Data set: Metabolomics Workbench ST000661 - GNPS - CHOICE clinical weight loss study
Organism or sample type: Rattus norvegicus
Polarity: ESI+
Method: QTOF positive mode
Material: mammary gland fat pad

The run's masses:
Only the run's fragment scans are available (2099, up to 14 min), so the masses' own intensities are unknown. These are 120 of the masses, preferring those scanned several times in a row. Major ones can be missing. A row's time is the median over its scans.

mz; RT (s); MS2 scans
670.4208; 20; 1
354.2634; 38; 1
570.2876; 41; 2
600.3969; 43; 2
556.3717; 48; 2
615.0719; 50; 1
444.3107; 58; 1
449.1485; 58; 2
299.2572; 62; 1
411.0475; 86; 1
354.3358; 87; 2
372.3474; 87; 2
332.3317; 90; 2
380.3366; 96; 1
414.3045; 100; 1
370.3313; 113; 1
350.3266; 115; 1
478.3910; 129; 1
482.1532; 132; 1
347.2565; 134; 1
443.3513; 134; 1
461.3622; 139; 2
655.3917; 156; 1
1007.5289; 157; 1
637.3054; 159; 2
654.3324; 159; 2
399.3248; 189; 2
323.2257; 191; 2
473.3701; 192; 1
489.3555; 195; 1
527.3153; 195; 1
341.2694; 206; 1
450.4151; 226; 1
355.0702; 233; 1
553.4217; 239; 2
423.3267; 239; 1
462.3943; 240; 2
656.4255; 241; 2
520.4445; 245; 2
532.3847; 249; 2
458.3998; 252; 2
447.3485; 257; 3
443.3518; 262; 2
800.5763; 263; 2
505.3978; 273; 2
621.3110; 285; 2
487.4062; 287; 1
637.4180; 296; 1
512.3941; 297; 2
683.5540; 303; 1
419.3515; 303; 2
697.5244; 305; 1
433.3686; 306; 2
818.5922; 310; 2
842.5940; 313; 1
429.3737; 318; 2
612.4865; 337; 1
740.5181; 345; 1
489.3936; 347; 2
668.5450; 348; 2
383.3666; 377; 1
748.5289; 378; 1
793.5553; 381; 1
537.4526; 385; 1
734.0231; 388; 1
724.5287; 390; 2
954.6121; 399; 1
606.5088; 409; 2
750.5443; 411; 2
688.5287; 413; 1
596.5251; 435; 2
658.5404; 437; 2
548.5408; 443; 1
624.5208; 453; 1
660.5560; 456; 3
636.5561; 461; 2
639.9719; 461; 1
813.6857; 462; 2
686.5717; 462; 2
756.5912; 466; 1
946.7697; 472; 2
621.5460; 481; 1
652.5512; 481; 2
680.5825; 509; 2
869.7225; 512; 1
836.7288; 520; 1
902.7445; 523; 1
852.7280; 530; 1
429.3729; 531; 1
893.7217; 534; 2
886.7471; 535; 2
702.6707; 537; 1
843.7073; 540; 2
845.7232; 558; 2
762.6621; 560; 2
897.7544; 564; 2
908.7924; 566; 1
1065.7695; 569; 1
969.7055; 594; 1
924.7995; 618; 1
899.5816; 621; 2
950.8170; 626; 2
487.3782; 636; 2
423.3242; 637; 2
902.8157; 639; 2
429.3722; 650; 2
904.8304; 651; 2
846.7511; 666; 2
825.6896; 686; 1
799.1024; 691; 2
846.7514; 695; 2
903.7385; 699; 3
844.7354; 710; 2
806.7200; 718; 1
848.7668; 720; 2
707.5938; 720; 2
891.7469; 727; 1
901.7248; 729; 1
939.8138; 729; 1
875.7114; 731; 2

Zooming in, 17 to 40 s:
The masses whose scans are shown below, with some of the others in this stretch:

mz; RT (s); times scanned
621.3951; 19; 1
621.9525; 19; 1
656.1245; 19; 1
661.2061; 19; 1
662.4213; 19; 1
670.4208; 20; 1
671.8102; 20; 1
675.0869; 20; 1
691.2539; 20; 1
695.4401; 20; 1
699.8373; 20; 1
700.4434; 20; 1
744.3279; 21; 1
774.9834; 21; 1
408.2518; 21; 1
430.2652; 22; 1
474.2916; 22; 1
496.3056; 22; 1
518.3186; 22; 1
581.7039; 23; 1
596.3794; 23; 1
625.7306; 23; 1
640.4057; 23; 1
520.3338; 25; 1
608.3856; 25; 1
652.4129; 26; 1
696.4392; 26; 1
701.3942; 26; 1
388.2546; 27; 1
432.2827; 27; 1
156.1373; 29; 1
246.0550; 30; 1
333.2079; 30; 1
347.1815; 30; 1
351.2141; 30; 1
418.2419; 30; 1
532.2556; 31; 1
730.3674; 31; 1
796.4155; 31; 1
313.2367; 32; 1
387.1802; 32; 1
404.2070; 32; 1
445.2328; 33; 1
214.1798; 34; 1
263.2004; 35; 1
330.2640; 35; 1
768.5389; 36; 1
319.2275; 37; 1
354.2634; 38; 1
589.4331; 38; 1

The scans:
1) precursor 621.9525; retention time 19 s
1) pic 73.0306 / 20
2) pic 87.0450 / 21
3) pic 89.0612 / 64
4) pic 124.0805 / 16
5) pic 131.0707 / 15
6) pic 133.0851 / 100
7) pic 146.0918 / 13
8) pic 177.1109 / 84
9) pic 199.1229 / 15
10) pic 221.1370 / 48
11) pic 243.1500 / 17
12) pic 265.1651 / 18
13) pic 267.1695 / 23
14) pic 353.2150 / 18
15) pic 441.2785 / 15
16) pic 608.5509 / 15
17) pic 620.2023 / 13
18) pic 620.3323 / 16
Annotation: Small ions: 146.0918 C5H12N3O2+, 87.0450 C4H7O2+.

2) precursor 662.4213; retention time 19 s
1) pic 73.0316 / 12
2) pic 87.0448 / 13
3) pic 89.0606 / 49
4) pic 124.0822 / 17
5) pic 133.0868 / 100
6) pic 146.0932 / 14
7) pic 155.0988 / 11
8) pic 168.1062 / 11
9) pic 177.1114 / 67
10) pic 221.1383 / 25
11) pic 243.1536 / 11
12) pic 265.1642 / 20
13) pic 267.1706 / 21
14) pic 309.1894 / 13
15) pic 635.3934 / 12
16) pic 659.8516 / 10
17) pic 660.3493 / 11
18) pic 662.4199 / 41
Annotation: Small ions: 133.0868 C6H13O3+, 89.0606 C4H9O2+, 87.0448 C4H7O2+.

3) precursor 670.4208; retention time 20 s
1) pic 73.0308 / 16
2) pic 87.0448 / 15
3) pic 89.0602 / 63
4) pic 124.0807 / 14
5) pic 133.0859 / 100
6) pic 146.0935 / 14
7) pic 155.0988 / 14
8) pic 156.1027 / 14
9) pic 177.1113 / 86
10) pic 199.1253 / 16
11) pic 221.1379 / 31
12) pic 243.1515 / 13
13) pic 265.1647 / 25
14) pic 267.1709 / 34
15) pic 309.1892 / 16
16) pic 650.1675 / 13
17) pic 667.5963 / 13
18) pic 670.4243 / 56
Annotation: [2M+NH4]+ of C14H30O8, probably heptaethylene glycol, OCCOCCOCCOCCOCCOCCOCCO. Class: Organooxygen compounds. Another ion of the same compound would help confirm this.
Assigned peaks:
  m/z 670.4243 C28H64NO16+ (precursor)
  m/z 309.1892 C14H29O7+
  m/z 265.1647 C12H25O6+
  m/z 221.1379 C10H21O5+
  m/z 177.1113 C8H17O4+
  m/z 156.1027 C8H14NO2+
  m/z 133.0859 C6H13O3+
  m/z 89.0602 C4H9O2+
  m/z 87.0448 C4H7O2+

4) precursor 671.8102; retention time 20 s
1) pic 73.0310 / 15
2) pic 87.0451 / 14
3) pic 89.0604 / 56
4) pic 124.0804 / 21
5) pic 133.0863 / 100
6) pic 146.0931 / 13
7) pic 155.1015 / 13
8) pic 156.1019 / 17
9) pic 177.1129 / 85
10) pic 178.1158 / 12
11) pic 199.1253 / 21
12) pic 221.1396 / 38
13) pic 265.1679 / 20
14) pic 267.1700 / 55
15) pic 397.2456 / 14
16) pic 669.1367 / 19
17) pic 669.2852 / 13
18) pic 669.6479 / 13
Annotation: Small ions: 89.0604 C4H9O2+, 87.0451 C4H7O2+.

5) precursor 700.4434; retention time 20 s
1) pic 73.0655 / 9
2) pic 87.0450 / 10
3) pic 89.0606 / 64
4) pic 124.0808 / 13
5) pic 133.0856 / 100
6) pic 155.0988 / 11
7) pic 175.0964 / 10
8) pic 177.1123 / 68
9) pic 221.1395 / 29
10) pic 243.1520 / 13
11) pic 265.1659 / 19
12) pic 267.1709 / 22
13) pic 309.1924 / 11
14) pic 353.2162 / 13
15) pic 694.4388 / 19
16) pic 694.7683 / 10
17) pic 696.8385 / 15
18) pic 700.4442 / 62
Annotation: Small ions: 89.0606 C4H9O2+, 87.0450 C4H7O2+, 73.0655 C4H9O+.

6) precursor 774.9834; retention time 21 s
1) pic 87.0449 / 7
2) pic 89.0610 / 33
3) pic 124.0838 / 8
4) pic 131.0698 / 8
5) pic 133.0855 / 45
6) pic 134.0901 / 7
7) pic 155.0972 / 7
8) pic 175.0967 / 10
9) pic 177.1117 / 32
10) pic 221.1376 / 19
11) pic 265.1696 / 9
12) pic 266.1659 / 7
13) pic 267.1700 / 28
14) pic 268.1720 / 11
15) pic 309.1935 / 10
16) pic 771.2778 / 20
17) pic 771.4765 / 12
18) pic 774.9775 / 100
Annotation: Small ions: 89.0610 C4H9O2+, 87.0449 C4H7O2+.

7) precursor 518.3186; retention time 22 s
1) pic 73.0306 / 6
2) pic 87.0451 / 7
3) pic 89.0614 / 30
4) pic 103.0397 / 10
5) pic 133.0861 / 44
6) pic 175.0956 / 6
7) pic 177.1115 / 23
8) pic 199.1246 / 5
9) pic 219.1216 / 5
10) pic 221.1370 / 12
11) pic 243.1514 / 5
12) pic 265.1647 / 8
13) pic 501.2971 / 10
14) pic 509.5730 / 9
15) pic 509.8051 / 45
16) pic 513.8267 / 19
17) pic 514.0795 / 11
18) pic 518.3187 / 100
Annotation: Small ions: 103.0397 C4H7O3+, 87.0451 C4H7O2+.

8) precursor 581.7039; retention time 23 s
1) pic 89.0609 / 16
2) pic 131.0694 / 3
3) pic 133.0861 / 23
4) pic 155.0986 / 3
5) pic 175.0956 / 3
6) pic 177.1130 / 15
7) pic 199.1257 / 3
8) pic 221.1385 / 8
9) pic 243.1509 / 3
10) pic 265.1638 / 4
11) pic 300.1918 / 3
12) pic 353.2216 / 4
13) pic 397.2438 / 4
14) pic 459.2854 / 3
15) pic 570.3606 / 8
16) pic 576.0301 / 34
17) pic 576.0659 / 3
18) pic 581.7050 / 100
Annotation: Small ions: 89.0609 C4H9O2+.

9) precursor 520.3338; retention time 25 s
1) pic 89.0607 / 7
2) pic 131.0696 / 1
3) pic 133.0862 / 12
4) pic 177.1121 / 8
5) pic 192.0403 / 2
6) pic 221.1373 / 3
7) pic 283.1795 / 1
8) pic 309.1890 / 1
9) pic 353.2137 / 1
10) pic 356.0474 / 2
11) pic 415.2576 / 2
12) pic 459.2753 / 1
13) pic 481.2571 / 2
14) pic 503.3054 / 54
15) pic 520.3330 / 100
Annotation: [M+NH4]+ of C22H46O12, probably undecaethylene glycol, OCCOCCOCCOCCOCCOCCOCCOCCOCCOCCOCCO. Class: Organooxygen compounds.
Assigned peaks:
  m/z 520.3330 C22H50NO12+ (precursor)
  m/z 503.3054 C22H47O12+ loss of NH3
  m/z 221.1373 C10H21O5+
  m/z 177.1121 C8H17O4+
  m/z 133.0862 C6H13O3+
  m/z 89.0607 C4H9O2+
Candidates for C22H46O12 [M+NH4]+, with the chance of each:
  undecaethylene glycol, OCCOCCOCCOCCOCCOCCOCCOCCOCCOCCOCCO 0.83
  something else 0.17

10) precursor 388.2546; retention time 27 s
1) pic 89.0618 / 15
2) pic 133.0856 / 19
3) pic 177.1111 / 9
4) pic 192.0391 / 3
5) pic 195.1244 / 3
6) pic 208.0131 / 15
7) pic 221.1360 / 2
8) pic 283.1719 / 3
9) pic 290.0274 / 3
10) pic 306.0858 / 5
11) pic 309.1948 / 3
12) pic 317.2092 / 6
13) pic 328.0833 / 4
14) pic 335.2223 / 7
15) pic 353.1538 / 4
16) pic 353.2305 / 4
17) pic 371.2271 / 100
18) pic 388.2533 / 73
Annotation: Tentative composition C16H38NO9+. The call may need more than this one scan.
Assigned peaks:
  m/z 388.2533 C16H38NO9+ (precursor)
  m/z 371.2271 C16H35O9+ loss of NH3
  m/z 177.1111 C8H17O4+
  m/z 133.0856 C6H13O3+
Candidates for C16H34O9 [M+NH4]+, with the chance of each:
  Octaethylene glycol, OCCOCCOCCOCCOCCOCCOCCOCCO 0.29
  something else 0.71

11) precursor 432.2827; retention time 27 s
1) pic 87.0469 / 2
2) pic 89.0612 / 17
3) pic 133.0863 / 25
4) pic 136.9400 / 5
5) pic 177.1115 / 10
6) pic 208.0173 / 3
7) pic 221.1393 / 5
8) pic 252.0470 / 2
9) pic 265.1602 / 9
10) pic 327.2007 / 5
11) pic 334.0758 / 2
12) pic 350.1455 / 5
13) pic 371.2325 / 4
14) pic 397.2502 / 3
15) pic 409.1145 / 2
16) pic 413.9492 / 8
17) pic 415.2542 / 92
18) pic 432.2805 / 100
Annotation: [M+NH4]+ of C18H38O10, probably Nonaethylene glycol, OCCOCCOCCOCCOCCOCCOCCOCCOCCO. Class: Organooxygen compounds.
Assigned peaks:
  m/z 432.2805 C18H42NO10+ (precursor)
  m/z 415.2542 C18H39O10+ loss of NH3
  m/z 327.2007 C14H31O8+ loss of C4H11NO2
  m/z 221.1393 C10H21O5+
  m/z 177.1115 C8H17O4+
  m/z 133.0863 C6H13O3+
Candidates for C18H38O10 [M+NH4]+, with the chance of each:
  Nonaethylene glycol, OCCOCCOCCOCCOCCOCCOCCOCCOCCO 0.84
  something else 0.16

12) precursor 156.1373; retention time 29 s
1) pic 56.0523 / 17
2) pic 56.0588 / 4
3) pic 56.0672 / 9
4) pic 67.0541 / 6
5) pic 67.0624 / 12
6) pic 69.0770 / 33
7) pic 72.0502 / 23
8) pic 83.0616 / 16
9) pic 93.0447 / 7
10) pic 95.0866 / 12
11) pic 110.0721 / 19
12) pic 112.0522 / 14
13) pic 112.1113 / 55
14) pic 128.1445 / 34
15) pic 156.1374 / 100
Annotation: The ion is C9H18NO+. This scan alone may not settle the call.

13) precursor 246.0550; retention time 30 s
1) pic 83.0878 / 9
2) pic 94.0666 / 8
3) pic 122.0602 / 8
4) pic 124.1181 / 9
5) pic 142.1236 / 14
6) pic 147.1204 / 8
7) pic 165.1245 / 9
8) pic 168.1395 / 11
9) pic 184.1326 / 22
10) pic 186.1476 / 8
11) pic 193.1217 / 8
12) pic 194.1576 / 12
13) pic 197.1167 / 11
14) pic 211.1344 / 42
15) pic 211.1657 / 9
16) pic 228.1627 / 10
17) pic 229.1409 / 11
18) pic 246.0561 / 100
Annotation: No annotation.

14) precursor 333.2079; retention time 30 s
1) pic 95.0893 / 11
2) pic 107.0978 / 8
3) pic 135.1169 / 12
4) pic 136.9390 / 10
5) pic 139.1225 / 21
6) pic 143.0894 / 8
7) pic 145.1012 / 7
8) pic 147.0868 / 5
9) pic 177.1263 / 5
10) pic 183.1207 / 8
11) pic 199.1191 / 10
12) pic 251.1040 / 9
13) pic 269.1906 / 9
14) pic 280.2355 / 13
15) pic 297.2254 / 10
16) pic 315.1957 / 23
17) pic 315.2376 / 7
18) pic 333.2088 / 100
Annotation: Mass differences fit CH2O2 + H2O to 269.1906. Small ions: 145.1012 C11H13+, 135.1169 C10H15+.

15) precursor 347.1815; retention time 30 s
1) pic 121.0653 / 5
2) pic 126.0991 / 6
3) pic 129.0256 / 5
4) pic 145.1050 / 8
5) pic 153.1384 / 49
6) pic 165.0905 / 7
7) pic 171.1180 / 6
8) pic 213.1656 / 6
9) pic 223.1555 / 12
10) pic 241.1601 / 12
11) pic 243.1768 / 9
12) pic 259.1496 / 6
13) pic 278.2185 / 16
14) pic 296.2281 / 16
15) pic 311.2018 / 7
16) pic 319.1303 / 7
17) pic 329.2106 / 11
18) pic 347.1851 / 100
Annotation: Small ions: 171.1180 C13H15+, 153.1384 C9H17N2+.

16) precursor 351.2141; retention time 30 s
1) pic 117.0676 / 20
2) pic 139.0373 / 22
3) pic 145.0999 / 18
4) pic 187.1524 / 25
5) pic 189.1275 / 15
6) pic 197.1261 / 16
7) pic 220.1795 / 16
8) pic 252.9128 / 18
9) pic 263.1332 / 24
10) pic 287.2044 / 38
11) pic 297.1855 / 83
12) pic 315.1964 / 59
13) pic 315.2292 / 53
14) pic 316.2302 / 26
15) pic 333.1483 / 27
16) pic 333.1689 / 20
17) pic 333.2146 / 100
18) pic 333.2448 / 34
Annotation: Tentative composition C20H31O5+. This scan alone may not settle the call.

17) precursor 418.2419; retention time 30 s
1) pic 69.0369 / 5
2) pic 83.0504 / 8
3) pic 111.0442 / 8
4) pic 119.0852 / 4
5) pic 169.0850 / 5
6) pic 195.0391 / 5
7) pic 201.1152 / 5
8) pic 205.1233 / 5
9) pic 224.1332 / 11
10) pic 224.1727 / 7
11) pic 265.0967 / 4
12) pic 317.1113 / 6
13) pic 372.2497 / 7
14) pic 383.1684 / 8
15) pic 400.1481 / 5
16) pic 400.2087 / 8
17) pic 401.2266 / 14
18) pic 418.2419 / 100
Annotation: Tentative composition C20H36NO8+. The call may need more than this one scan.

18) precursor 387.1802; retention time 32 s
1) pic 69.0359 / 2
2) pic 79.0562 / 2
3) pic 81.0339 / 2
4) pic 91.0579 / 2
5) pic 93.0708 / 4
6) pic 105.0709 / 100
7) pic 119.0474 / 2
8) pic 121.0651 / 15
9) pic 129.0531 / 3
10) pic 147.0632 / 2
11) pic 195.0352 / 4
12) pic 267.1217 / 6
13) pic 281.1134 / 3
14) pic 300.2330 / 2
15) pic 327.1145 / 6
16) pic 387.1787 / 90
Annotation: Tentatively Cc1ccc(C2OC3COC(c4ccc(C)cc4)OC3C(C(O)CO)O2)cc1 (C22H26O6, [M+H]+). This scan alone may not settle the call.
Assigned peaks:
  m/z 387.1787 C22H27O6+ (precursor)
  m/z 267.1217 C14H19O5+ loss of C8H8O
  m/z 121.0651 C8H9O+
  m/z 105.0709 C8H9+
Candidates for C22H26O6 [M+H]+, with the chance of each:
  Cc1ccc(C2OC3COC(c4ccc(C)cc4)OC3C(C(O)CO)O2)cc1 0.56
  Cc1ccc(COC2OC3COC(c4ccc(C)cc4)OC3C(O)C2O)cc1 0.04
  something else 0.40

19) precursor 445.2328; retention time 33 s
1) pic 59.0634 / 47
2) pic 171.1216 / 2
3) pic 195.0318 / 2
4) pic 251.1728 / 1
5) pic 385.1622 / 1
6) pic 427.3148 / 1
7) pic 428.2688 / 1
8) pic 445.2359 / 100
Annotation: The ion is C24H33N2O6+. Another ion of the same compound would help confirm this.

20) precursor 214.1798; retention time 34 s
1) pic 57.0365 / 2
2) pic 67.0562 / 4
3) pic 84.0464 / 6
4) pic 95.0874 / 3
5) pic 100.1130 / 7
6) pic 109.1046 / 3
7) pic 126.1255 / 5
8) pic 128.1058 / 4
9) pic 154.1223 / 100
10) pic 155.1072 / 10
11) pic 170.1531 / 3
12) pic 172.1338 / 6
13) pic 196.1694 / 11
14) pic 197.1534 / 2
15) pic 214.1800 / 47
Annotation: Likely formula C12H23NO2 ([M+H]+, ion C12H24NO2+).
Assigned peaks:
  m/z 214.1800 C12H24NO2+ (precursor)
  m/z 196.1694 C12H22NO+ loss of H2O
  m/z 172.1338 C9H18NO2+ loss of C3H6
  m/z 155.1072 C9H15O2+ loss of C3H9N
  m/z 154.1223 C9H16NO+ loss of C3H8O
  m/z 100.1130 C6H14N+ loss of C6H10O2

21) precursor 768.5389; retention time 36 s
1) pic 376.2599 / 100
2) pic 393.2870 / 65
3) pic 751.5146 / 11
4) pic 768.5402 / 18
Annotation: Tentatively CC(C)(C)C(=O)Nc1cc(NC(=O)C(C)(C)C)cc(NC(=O)C(C)(C)C)c1 (C21H33N3O3, [2M+NH4]+). Another ion of the same compound would help confirm this.
Assigned peaks:
  m/z 768.5402 C42H70N7O6+ (precursor)
  m/z 751.5146 C42H67N6O6+ loss of NH3
  m/z 393.2870 C21H37N4O3+
  m/z 376.2599 C21H34N3O3+

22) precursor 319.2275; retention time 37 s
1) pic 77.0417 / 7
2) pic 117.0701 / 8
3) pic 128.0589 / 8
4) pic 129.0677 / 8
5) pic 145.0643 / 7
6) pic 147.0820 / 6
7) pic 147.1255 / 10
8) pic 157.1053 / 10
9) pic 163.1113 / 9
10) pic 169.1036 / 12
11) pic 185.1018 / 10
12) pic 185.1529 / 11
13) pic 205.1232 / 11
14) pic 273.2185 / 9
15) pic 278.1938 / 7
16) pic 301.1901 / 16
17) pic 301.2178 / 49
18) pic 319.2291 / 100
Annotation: The ion is C20H31O3+.

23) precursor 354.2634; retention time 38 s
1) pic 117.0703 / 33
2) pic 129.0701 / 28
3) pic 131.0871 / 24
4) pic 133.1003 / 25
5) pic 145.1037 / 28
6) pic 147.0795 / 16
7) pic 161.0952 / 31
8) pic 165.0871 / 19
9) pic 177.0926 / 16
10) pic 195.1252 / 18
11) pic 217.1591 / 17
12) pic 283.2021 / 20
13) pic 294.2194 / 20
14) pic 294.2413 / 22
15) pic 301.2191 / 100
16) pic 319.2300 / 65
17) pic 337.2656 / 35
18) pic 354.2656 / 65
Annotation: The ion is C20H36NO4+. This scan alone may not settle the call.

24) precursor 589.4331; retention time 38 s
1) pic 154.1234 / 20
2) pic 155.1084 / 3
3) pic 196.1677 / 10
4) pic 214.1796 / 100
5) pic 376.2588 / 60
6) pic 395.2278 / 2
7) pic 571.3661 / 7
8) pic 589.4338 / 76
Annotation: Candidate ion formulas, none certain: C33H57N4O5+, score 0.23. Small ions: 154.1234 C9H16NO+.

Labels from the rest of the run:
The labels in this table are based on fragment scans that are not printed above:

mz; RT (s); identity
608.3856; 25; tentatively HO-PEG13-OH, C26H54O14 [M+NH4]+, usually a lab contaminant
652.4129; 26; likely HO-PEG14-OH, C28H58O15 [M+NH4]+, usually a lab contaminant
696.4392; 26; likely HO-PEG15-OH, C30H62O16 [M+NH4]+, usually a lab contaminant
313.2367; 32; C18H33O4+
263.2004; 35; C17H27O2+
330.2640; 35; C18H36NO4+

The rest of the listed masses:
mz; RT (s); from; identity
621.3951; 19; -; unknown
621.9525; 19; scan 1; unknown
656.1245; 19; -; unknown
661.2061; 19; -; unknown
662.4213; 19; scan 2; unknown
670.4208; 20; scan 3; likely heptaethylene glycol, C14H30O8 [2M+NH4]+, usually a lab contaminant
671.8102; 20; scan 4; unknown
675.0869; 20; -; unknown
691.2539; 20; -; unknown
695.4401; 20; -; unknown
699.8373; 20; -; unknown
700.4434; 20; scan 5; unknown
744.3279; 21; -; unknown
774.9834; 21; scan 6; unknown
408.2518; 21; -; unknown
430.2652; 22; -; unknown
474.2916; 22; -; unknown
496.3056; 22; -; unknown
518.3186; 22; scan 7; unknown
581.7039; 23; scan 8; unknown
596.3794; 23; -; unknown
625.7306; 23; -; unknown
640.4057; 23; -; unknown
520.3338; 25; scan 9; likely undecaethylene glycol, C22H46O12 [M+NH4]+, usually a lab contaminant
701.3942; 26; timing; probably [M+Na]+ of the molecule that gives 696.4392 (likely HO-PEG15-OH), usually a lab contaminant
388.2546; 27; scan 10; tentatively C16H38NO9+
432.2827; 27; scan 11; likely Nonaethylene glycol, C18H38O10 [M+NH4]+, usually a lab contaminant
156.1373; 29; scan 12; probably C9H18NO+
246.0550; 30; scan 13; unknown
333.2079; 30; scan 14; unknown
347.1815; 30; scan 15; unknown
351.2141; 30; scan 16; tentatively C20H31O5+
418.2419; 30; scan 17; tentatively C20H36NO8+
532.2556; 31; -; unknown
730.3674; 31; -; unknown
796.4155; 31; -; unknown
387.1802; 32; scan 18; tentatively Cc1ccc(C2OC3COC(c4ccc(C)cc4)OC3C(C(O)CO)O2)cc1, C22H26O6 [M+H]+
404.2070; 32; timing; probably [M+NH4]+ of the molecule that gives 387.1802 (C22H26O6)
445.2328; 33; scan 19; probably C24H33N2O6+
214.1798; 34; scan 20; probably C12H23NO2 [M+H]+
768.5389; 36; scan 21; tentatively CC(C)(C)C(=O)Nc1cc(NC(=O)C(C)(C)C)cc(NC(=O)C(C)(C)C)c1, C21H33N3O3 [2M+NH4]+, usually a lab contaminant
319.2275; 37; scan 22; probably C20H31O3+
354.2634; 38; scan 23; probably C20H36NO4+
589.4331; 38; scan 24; unknown

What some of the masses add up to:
- At 26 s, 2 masses probably come from one molecule, likely HO-PEG15-OH (C30H62O16), usually a lab contaminant: 696.4392 [M+NH4]+ and 701.3942 [M+Na]+.
- At 32 s, 2 masses probably come from one molecule, tentatively Cc1ccc(C2OC3COC(c4ccc(C)cc4)OC3C(C(O)CO)O2)cc1 (C22H26O6): 387.1802 [M+H]+ and 404.2070 [M+NH4]+.